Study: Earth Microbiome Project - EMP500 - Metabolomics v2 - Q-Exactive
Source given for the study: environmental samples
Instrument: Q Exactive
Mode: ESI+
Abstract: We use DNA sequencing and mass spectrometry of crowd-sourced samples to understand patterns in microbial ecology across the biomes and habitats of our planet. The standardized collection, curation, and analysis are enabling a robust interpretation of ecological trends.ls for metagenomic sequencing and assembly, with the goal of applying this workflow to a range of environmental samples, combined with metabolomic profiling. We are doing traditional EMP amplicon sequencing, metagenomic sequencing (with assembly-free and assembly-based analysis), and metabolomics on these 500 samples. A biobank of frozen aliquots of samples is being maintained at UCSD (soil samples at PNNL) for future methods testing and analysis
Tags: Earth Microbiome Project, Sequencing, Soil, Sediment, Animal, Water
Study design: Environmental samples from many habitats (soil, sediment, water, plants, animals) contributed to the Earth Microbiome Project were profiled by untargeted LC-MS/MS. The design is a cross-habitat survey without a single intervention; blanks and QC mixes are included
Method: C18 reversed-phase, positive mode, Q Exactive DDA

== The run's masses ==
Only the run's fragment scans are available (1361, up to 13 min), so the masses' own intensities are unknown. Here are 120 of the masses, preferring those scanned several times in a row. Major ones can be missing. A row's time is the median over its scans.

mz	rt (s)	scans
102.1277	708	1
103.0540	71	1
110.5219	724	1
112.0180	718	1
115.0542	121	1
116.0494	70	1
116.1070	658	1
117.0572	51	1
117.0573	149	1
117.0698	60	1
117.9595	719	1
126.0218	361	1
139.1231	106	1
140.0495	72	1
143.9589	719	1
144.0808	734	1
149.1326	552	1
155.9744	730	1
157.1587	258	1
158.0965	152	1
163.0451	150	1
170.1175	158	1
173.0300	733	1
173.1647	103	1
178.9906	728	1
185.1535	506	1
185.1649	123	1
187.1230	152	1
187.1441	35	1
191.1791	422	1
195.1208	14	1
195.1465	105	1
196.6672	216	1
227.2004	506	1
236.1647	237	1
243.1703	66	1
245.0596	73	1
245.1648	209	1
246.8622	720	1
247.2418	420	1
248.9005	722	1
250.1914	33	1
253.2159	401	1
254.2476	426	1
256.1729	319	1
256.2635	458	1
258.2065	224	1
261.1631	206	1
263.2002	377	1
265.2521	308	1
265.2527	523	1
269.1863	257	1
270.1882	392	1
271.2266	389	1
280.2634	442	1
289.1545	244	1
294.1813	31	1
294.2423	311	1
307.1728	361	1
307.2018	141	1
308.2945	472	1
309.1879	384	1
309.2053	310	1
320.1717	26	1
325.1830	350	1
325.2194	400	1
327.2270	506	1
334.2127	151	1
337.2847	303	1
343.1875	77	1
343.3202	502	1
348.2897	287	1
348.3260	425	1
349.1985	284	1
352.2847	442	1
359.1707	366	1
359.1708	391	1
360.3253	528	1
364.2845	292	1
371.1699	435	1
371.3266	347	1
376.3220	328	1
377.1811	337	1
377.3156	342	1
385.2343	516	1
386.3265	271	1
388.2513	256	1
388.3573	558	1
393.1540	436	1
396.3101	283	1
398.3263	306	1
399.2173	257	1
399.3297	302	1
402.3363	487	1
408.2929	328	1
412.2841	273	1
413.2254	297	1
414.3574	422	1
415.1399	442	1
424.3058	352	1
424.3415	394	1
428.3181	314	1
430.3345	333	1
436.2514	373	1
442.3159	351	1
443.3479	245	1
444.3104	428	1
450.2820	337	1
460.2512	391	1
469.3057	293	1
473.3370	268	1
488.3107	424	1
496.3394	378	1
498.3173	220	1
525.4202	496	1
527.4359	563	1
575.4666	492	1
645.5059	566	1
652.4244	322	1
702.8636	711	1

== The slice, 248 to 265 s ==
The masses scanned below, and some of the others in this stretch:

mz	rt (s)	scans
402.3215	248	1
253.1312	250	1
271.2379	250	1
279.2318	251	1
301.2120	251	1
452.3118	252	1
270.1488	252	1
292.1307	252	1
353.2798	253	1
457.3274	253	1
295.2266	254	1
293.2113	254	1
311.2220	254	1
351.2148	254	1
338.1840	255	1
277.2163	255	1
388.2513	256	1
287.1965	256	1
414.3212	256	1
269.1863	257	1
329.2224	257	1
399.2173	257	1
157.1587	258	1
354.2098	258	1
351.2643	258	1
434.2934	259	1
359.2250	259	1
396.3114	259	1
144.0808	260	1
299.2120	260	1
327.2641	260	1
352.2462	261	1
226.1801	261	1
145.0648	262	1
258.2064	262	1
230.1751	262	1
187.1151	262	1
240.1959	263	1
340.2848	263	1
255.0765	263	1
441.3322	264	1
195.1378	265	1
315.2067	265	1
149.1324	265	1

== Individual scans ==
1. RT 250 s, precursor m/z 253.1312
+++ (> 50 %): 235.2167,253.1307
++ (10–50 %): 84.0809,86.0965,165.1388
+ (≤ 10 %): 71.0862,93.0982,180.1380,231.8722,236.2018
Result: Fragments with one fitting formula: 165.1388 C10H17N2+, 86.0965 C5H12N+, 84.0809 C5H10N+. Formula: undetermined. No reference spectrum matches.

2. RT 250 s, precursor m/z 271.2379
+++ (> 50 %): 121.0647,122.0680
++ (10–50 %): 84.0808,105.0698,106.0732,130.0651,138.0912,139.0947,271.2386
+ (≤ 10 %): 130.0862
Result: C15H31N2O2+; most likely C15H30N2O2 as [M+H]+. No structure assigned. This scan alone may not settle the call. Estimated probability 0.87.
Peaks: 271.2386 C15H31N2O2+ precursor; 138.0912 C8H12NO+; 130.0862 C6H12NO2+ loss of C9H19N; 121.0647 C8H9O+; 105.0698 C8H9+; 84.0808 C5H10N+ loss of C10H21NO2
Candidates for C15H30N2O2 [M+H]+, with the chance of each: N-[5-(pentanoylamino)pentyl]pentanamide, CCCCC(=O)NCCCCCNC(=O)CCCC: 0.33; 3-methyl-N-[5-(3-methylbutanoylamino)pentyl]butanamide, CC(C)CC(=O)NCCCCCNC(=O)CC(C)C: 0.12; something else: 0.55

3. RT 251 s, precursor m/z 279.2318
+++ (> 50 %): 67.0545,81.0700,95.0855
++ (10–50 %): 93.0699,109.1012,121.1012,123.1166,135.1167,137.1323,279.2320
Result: Ion formula C18H31O2+; adduct and structure open. Estimated probability 1.00.
Peaks: 279.2320 C18H31O2+ precursor; 137.1323 C10H17+ loss of C8H14O2; 135.1167 C10H15+ loss of C8H16O2; 123.1166 C9H15+ loss of C9H16O2; 121.1012 C9H13+ loss of C9H18O2; 109.1012 C8H13+ loss of C10H18O2; 95.0855 C7H11+ loss of C11H20O2; 93.0699 C7H9+ loss of C11H22O2; 81.0700 C6H9+ loss of C12H22O2; 67.0545 C5H7+

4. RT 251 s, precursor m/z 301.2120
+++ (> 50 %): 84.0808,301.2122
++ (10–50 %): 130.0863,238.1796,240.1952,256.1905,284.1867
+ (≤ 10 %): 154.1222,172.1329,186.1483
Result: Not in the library, but it fragments like Lys-C8:0 (CCCCCCCC(=O)NC(CCCCN)C(=O)O) offset by +27.9949 = +CO. Ion C15H29N2O4+, neutral C15H28N2O4. The link is tentative.
Peaks: 301.2122 C15H29N2O4+ precursor; 256.1905 C14H26NO3+ loss of CH3NO; 238.1796 C14H24NO2+ loss of CH5NO2; 172.1329 C9H18NO2+ loss of C6H11NO2; 154.1222 C9H16NO+ loss of C6H13NO3; 130.0863 C6H12NO2+ loss of C9H17NO2; 84.0808 C5H10N+

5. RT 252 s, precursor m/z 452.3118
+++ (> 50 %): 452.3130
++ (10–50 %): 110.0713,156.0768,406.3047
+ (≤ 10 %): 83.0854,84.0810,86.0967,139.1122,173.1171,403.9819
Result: Tentative composition C24H42N3O5+. Estimated probability 0.62.
Peaks: 452.3130 C24H42N3O5+ precursor; 173.1171 C9H17O3+; 156.0768 C6H10N3O2+; 139.1122 C9H15O+; 110.0713 C5H8N3+; 86.0967 C5H12N+; 84.0810 C5H10N+; 83.0854 C6H11+
Candidates for C24H41N3O5 [M+H]+, with the chance of each: O=C(O)CCCCCCCCCCCCCCCCC(=O)NC(Cc1cnc[nH]1)C(=O)O (in silico): 0.21; something else: 0.79

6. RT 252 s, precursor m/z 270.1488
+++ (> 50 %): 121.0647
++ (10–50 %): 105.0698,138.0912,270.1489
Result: C17H19NO2, seen as [M+H]+: FA 9:4 amide of tyramine. The chain is known only by its carbons and double bonds.
Peaks: 270.1489 C17H20NO2+ precursor; 138.0912 C8H12NO+ loss of C9H8O; 121.0647 C8H9O+ loss of C9H11NO; 105.0698 C8H9+ loss of C9H11NO2

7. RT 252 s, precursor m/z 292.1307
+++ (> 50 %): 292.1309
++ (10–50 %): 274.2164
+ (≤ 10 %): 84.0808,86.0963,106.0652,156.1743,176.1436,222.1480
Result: Appears at about the same time as scan 6, and the two masses fit one molecule, C17H19NO2, as [M+H]+ there and [M+Na]+ here. That would make the ion C17H19NNaO2+.

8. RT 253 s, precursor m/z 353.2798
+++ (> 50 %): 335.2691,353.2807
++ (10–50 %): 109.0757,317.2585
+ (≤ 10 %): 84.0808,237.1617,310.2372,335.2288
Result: Ion formula C20H37N2O3+; adduct and structure open. Estimated probability 1.00.
Peaks: 353.2807 C20H37N2O3+ precursor; 335.2691 C20H35N2O2+ loss of H2O; 317.2585 C20H33N2O+ loss of 2 H2O; 310.2372 C18H32NO3+ loss of C2H5N; 109.0757 C6H9N2+; 84.0808 C5H10N+

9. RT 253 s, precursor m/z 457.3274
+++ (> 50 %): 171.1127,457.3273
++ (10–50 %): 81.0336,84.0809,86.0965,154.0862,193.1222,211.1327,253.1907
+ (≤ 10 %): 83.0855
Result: Formula C24H44N2O6 ([M+H]+), rings plus double bonds: 4. No structure assigned.
Peaks: 457.3273 C24H45N2O6+ precursor; 253.1907 C14H25N2O2+; 211.1327 C12H19O3+; 193.1222 C12H17O2+; 171.1127 C8H15N2O2+; 154.0862 C8H12NO2+; 86.0965 C5H12N+; 84.0809 C5H10N+; 83.0855 C6H11+; 81.0336 C5H5O+

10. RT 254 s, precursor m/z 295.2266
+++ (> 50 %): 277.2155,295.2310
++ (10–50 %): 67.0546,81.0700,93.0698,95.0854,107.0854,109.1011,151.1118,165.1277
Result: [M+H]+ of FA 18:3;O, C18H30O3; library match, given at the level the spectrum supports.
Peaks: 277.2155 C18H29O2+ loss of H2O; 165.1277 C11H17O+ loss of C7H14O2; 151.1118 C10H15O+ loss of C8H16O2; 109.1011 C8H13+ loss of C10H18O3; 107.0854 C8H11+ loss of C10H20O3; 95.0854 C7H11+; 93.0698 C7H9+; 81.0700 C6H9+; 67.0546 C5H7+

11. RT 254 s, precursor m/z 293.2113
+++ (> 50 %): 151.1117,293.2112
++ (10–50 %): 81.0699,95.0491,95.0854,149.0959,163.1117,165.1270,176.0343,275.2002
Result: Ion formula C18H29O3+; adduct and structure open. Estimated probability 1.00.
Peaks: 293.2112 C18H29O3+ precursor; 275.2002 C18H27O2+ loss of H2O; 165.1270 C11H17O+ loss of C7H12O2; 163.1117 C11H15O+ loss of C7H14O2; 151.1117 C10H15O+ loss of C8H14O2; 149.0959 C10H13O+ loss of C8H16O2; 95.0854 C7H11+ loss of C11H18O3; 95.0491 C6H7O+ loss of C12H22O2; 81.0699 C6H9+

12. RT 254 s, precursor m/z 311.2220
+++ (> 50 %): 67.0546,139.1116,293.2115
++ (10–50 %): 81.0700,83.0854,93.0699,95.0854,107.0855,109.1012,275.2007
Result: Precursor ion composition C18H31O4+; no structure assigned.
Peaks: 293.2115 C18H29O3+ loss of H2O; 275.2007 C18H27O2+ loss of 2 H2O; 139.1116 C9H15O+ loss of C9H16O3; 109.1012 C8H13+; 107.0855 C8H11+; 95.0854 C7H11+; 93.0699 C7H9+; 83.0854 C6H11+; 81.0700 C6H9+; 67.0546 C5H7+

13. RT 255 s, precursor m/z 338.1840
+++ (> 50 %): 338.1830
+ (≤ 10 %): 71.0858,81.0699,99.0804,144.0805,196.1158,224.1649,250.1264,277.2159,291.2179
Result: Tentative composition C18H25N3NaO2+. Estimated probability 0.66.
Peaks: 338.1830 C18H25N3NaO2+ precursor; 224.1649 C13H22NO2+ loss of C5H3N2Na; 144.0805 C10H10N+ loss of C8H15N2NaO2; 99.0804 C6H11O+; 81.0699 C6H9+; 71.0858 C5H11+

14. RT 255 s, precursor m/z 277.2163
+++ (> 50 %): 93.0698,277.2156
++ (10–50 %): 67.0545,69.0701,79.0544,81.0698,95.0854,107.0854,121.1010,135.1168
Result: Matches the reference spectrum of FA 18:4: C18H28O2, ion [M+H]+.
Peaks: 277.2156 C18H29O2+ precursor; 135.1168 C10H15+ loss of C8H14O2; 121.1010 C9H13+ loss of C9H16O2; 107.0854 C8H11+ loss of C10H18O2; 95.0854 C7H11+ loss of C11H18O2; 93.0698 C7H9+ loss of C11H20O2; 81.0698 C6H9+ loss of C12H20O2; 79.0544 C6H7+ loss of C12H22O2; 69.0701 C5H9+; 67.0545 C5H7+

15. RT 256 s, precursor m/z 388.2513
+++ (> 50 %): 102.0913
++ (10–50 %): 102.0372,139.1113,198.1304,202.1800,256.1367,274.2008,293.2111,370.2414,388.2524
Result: Tentative composition C20H38NO4S+. Estimated probability 0.78.
Peaks: 388.2524 C20H38NO4S+ precursor; 370.2414 C20H36NO3S+ loss of H2O; 293.2111 C18H29O3+; 274.2008 C14H28NO4+ loss of C6H10S; 256.1367 C13H22NO2S+ loss of C7H16O2; 202.1800 C11H24NO2+ loss of C9H14O2S; 198.1304 C11H20NS+ loss of C9H18O4; 139.1113 C9H15O+; 102.0913 C5H12NO+; 102.0372 C4H8NS+

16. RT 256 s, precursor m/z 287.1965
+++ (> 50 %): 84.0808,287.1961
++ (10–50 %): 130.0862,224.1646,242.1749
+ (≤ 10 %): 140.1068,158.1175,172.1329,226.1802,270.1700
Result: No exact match. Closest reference: Lys-C8:0, CCCCCCCC(=O)NC(CCCCN)C(=O)O ([M+H]+ 273.2173), shifted by +13.9793 (+O -H2). Ion C14H27N2O4+, neutral C14H26N2O4. The scaffold is a hypothesis.
Peaks: 287.1961 C14H27N2O4+ precursor; 270.1700 C14H24NO4+ loss of NH3; 242.1749 C13H24NO3+ loss of CH3NO; 224.1646 C13H22NO2+ loss of CH5NO2; 158.1175 C8H16NO2+ loss of C6H11NO2; 140.1068 C8H14NO+ loss of C6H13NO3; 130.0862 C6H12NO2+ loss of C8H15NO2; 84.0808 C5H10N+

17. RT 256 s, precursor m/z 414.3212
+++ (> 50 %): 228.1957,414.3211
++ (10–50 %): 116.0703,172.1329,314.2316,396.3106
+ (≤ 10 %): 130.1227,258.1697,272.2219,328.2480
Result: Ion formula C23H44NO5+; adduct and structure open. Estimated probability 0.93.
Peaks: 414.3211 C23H44NO5+ precursor; 396.3106 C23H42NO4+ loss of H2O; 328.2480 C18H34NO4+ loss of C5H10O; 314.2316 C17H32NO4+ loss of C6H12O; 272.2219 C15H30NO3+ loss of C8H14O2; 258.1697 C13H24NO4+ loss of C10H20O; 228.1957 C13H26NO2+ loss of C10H18O3; 172.1329 C9H18NO2+; 130.1227 C7H16NO+; 116.0703 C5H10NO2+

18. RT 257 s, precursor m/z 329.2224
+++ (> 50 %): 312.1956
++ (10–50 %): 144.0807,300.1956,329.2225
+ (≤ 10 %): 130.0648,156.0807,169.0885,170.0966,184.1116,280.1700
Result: C20H29N2O2+; most likely C20H28N2O2 as [M+H]+. No structure assigned. Estimated probability 0.87.
Peaks: 329.2225 C20H29N2O2+ precursor; 312.1956 C20H26NO2+ loss of NH3; 300.1956 C19H26NO2+ loss of CH3N; 280.1700 C19H22NO+; 170.0966 C12H12N+ loss of C8H17NO2; 156.0807 C11H10N+ loss of C9H19NO2; 144.0807 C10H10N+ loss of C10H19NO2; 130.0648 C9H8N+ loss of C11H21NO2
Candidates for C20H28N2O2 [M+H]+, with the chance of each: COC(=O)CCCCCCCC1NCCc2c1[nH]c1ccccc21 (in silico): 0.13; something else: 0.87

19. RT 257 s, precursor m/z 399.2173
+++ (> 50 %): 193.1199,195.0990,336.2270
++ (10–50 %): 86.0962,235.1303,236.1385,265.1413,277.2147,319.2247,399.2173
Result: Fragments with one fitting formula: 86.0962 C5H12N+. Formula: undetermined. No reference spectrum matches.

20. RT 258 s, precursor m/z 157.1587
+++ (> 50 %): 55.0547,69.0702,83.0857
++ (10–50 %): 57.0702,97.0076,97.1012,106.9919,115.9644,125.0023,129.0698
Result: C10H21O+; most likely C10H20O as [M+H]+. No structure assigned. Estimated probability 0.89.
Peaks: 97.1012 C7H13+ loss of C3H8O; 83.0857 C6H11+ loss of C4H10O; 69.0702 C5H9+ loss of C5H12O; 57.0702 C4H9+ loss of C6H12O; 55.0547 C4H7+ loss of C6H14O

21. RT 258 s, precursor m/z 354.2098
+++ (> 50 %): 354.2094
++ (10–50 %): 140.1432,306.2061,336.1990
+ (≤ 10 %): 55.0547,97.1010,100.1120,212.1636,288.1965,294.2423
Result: Ion formula C19H32NO3S+; adduct and structure open. Estimated probability 0.91.
Peaks: 354.2094 C19H32NO3S+ precursor; 336.1990 C19H30NO2S+ loss of H2O; 306.2061 C18H28NO3+ loss of CH4S; 294.2423 C18H32NO2+ loss of COS; 288.1965 C18H26NO2+; 212.1636 C12H22NO2+ loss of C7H10OS; 140.1432 C9H18N+; 100.1120 C6H14N+; 97.1010 C7H13+; 55.0547 C4H7+

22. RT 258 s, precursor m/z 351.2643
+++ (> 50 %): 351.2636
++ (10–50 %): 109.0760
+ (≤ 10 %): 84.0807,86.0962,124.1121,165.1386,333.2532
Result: Ion formula C20H35N2O3+; adduct and structure open. Estimated probability 0.99.
Peaks: 351.2636 C20H35N2O3+ precursor; 333.2532 C20H33N2O2+ loss of H2O; 165.1386 C10H17N2+ loss of C10H18O3; 109.0760 C6H9N2+; 86.0962 C5H12N+; 84.0807 C5H10N+

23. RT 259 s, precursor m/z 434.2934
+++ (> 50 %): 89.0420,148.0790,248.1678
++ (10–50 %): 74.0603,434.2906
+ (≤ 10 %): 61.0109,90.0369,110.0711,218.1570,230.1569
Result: Tentative composition C22H44NO5S+. Estimated probability 0.82.
Peaks: 434.2906 C22H44NO5S+ precursor; 248.1678 C12H26NO2S+ loss of C10H18O3; 230.1569 C12H24NOS+; 218.1570 C11H24NOS+; 148.0790 C6H14NOS+; 90.0369 C3H8NS+; 89.0420 C4H9S+; 74.0603 C3H8NO+; 61.0109 C2H5S+

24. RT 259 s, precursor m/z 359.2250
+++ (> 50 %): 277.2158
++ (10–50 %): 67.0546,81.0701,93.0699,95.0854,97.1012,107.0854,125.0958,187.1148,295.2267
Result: Ranked ion formulas (unconfirmed): C19H35O4S+ 0.67. If right, neutral C19H34O4S, [M+H]+. Under C19H35O4S+: assigned product ions: 295.2267 C18H31O3+, 277.2158 C18H29O2+, 187.1148 C10H19OS+, 125.0958 C8H13O+, 107.0854 C8H11+, 97.1012 C7H13+, 95.0854 C7H11+, 93.0699 C7H9+, 81.0701 C6H9+, 67.0546 C5H7+. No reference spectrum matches.

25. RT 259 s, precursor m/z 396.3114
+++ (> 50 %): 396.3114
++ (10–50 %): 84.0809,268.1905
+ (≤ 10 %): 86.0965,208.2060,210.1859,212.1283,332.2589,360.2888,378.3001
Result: Tentative composition C23H42NO4+. Estimated probability 0.66.
Peaks: 396.3114 C23H42NO4+ precursor; 378.3001 C23H40NO3+ loss of H2O; 360.2888 C23H38NO2+ loss of 2 H2O; 332.2589 C21H34NO2+; 268.1905 C15H26NO3+ loss of C8H16O; 212.1283 C11H18NO3+ loss of C12H24O; 210.1859 C13H24NO+ loss of C10H18O3; 208.2060 C14H26N+ loss of C9H16O4; 86.0965 C5H12N+; 84.0809 C5H10N+

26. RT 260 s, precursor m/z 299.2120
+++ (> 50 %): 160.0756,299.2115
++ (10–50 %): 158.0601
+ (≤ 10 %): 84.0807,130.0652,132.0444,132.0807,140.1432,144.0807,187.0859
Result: C19H27N2O+; most likely C19H26N2O as [M+H]+. No structure assigned. Estimated probability 0.76.
Peaks: 299.2115 C19H27N2O+ precursor; 187.0859 C11H11N2O+ loss of C8H16; 160.0756 C10H10NO+ loss of C9H17N; 158.0601 C10H8NO+ loss of C9H19N; 144.0807 C10H10N+ loss of C9H17NO; 140.1432 C9H18N+ loss of C10H9NO; 132.0807 C9H10N+ loss of C10H17NO; 132.0444 C8H6NO+ loss of C11H21N; 130.0652 C9H8N+ loss of C10H19NO; 84.0807 C5H10N+

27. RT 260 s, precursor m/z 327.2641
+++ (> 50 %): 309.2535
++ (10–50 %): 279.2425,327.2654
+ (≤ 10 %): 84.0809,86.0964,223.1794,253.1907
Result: C18H35N2O3+; most likely C18H34N2O3 as [M+H]+. No structure assigned. Estimated probability 0.78.
Peaks: 327.2654 C18H35N2O3+ precursor; 309.2535 C18H33N2O2+ loss of H2O; 279.2425 C17H31N2O+ loss of CH4O2; 253.1907 C14H25N2O2+ loss of C4H10O; 84.0809 C5H10N+

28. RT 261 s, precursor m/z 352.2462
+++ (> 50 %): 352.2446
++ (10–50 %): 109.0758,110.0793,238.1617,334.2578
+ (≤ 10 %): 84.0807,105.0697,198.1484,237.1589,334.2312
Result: Ion formula C18H35NNaO4+; adduct and structure open. This ion alone may not settle the call.

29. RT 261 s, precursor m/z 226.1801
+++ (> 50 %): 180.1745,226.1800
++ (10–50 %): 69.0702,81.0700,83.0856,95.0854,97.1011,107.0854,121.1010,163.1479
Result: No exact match. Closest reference: FA 13:1;O2 ([M+H-H2O]+ 227.1642), shifted by -0.9840 (+HN -O). Ion formula C13H24NO2+. Most simply O replaced by NH (such as acid to amide), position undetermined. The scaffold is a hypothesis.
Peaks: 226.1800 C13H24NO2+ precursor; 180.1745 C12H22N+ loss of CH2O2; 163.1479 C12H19+ loss of CH5NO2; 121.1010 C9H13+ loss of C4H11NO2; 107.0854 C8H11+ loss of C5H13NO2; 97.1011 C7H13+ loss of C6H11NO2; 95.0854 C7H11+ loss of C6H13NO2; 83.0856 C6H11+ loss of C7H13NO2; 81.0700 C6H9+ loss of C7H15NO2; 69.0702 C5H9+ loss of C8H15NO2

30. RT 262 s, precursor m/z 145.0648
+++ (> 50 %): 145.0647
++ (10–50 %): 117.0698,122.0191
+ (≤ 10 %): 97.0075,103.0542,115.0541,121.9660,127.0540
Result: Ion formula C10H9O+; adduct and structure open. Estimated probability 1.00.
Peaks: 145.0647 C10H9O+ precursor; 127.0540 C10H7+ loss of H2O; 117.0698 C9H9+ loss of CO; 115.0541 C9H7+ loss of CH2O; 103.0542 C8H7+ loss of C2H2O

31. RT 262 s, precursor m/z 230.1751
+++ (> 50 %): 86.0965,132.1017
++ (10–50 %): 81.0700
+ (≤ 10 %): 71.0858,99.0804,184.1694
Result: C12H24NO3+; most likely C12H23NO3 as [M+H]+. No structure assigned. Estimated probability 0.99.
Peaks: 132.1017 C6H14NO2+ loss of C6H10O; 99.0804 C6H11O+ loss of C6H13NO2; 86.0965 C5H12N+ loss of C7H12O3; 81.0700 C6H9+ loss of C6H15NO3; 71.0858 C5H11+ loss of C7H13NO3

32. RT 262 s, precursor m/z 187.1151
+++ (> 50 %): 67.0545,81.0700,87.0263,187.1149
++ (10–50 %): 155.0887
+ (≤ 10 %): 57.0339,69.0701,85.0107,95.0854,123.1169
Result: Ion formula C10H19OS+; adduct and structure open. Estimated probability 1.00.
Peaks: 187.1149 C10H19OS+ precursor; 155.0887 C9H15S+ loss of CH4O; 123.1169 C9H15+ loss of CH4OS; 95.0854 C7H11+ loss of C3H8OS; 87.0263 C4H7S+ loss of C6H12O; 85.0107 C4H5S+ loss of C6H14O; 81.0700 C6H9+ loss of C4H10OS; 69.0701 C5H9+ loss of C5H10OS; 67.0545 C5H7+ loss of C5H12OS; 57.0339 C3H5O+ loss of C7H14S

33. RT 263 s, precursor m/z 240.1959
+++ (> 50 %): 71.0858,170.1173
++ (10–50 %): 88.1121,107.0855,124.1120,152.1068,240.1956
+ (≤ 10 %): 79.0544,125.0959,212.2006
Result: Ion formula C14H26NO2+; adduct and structure open. Estimated probability 1.00. Likely class: Fatty Acyls.
Peaks: 240.1956 C14H26NO2+ precursor; 212.2006 C13H26NO+ loss of CO; 170.1173 C9H16NO2+ loss of C5H10; 152.1068 C9H14NO+ loss of C5H12O; 125.0959 C8H13O+ loss of C6H13NO; 124.1120 C8H14N+ loss of C6H12O2; 107.0855 C8H11+ loss of C6H15NO2; 88.1121 C5H14N+ loss of C9H12O2; 79.0544 C6H7+ loss of C8H19NO2; 71.0858 C5H11+ loss of C9H15NO2

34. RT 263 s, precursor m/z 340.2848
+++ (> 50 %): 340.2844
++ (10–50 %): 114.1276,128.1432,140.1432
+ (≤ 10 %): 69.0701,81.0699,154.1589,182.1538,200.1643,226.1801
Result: Tentative composition C20H38NO3+. Estimated probability 0.79.
Peaks: 340.2844 C20H38NO3+ precursor; 226.1801 C13H24NO2+ loss of C7H14O; 182.1538 C11H20NO+ loss of C9H18O2; 154.1589 C10H20N+ loss of C10H18O3; 140.1432 C9H18N+; 128.1432 C8H18N+; 114.1276 C7H16N+; 69.0701 C5H9+

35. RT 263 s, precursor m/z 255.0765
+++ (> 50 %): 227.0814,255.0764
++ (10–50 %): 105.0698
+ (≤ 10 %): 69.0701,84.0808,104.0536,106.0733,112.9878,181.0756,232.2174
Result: Tentative composition C14H11N2O3+. Estimated probability 0.73.
Peaks: 255.0764 C14H11N2O3+ precursor; 227.0814 C13H11N2O2+ loss of CO; 181.0756 C12H9N2+ loss of C2H2O3
Candidates for C14H10N2O3 [M+H]+, with the chance of each: 6-methyl-5-oxobenzo[c][2,7]naphthyridine-8-carboxylic acid, Cn1c(=O)c2cnccc2c2ccc(C(=O)O)cc21: 0.11; something else: 0.89

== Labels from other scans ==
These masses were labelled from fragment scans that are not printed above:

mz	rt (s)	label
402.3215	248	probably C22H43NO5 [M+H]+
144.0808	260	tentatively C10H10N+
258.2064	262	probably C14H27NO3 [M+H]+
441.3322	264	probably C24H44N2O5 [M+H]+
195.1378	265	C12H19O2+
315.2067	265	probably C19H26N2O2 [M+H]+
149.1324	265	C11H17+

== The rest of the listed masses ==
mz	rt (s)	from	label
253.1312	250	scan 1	unassigned
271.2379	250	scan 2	probably C15H30N2O2 [M+H]+
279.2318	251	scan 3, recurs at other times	C18H31O2+ (perhaps background, or a peak's tail)
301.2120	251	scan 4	C15H29N2O4+
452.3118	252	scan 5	tentatively C24H42N3O5+
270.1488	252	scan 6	putatively FA 9:4 amide of tyramine, C17H19NO2 [M+H]+
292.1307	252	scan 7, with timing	probably [M+Na]+ of the molecule that gives 270.1488 (putatively FA 9:4 amide of tyramine)
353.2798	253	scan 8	C20H37N2O3+
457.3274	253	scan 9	probably C24H44N2O6 [M+H]+
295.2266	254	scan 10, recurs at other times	putatively FA 18:3;O, C18H30O3 [M+H]+ (perhaps background, or a peak's tail)
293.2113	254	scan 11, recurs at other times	C18H29O3+ (perhaps background, or a peak's tail)
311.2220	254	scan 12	C18H31O4+
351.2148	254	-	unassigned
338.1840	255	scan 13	tentatively C18H25N3NaO2+
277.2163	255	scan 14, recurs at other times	putatively FA 18:4, C18H28O2 [M+H]+ (perhaps background, or a peak's tail)
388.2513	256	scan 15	tentatively C20H38NO4S+
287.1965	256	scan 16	probably C14H26N2O4 [M+H]+
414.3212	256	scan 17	C23H44NO5+
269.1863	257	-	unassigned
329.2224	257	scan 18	probably C20H28N2O2 [M+H]+
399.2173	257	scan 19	unassigned
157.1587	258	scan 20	probably C10H20O [M+H]+
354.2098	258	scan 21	C19H32NO3S+
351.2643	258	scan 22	C20H35N2O3+
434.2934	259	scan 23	tentatively C22H44NO5S+
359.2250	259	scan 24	unassigned
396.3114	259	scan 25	tentatively C23H42NO4+
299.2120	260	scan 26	probably C19H26N2O [M+H]+
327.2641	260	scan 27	probably C18H34N2O3 [M+H]+
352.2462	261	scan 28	probably C18H35NNaO4+
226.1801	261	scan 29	C13H24NO2+
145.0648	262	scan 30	C10H9O+
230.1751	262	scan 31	probably C12H23NO3 [M+H]+
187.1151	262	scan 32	C10H19OS+
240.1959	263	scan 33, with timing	probably [M+H-H2O]+ of the molecule that gives 258.2064 (C14H27NO3)
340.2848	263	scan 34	tentatively C20H38NO3+
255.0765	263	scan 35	tentatively C14H11N2O3+

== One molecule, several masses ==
- At 252 s, 2 masses probably come from one molecule, putatively FA 9:4 amide of tyramine (C17H19NO2): 270.1488 [M+H]+ and 292.1307 [M+Na]+.
- At 262 s, 2 masses probably come from one molecule, C14H27NO3: 258.2064 [M+H]+ and 240.1959 [M+H-H2O]+.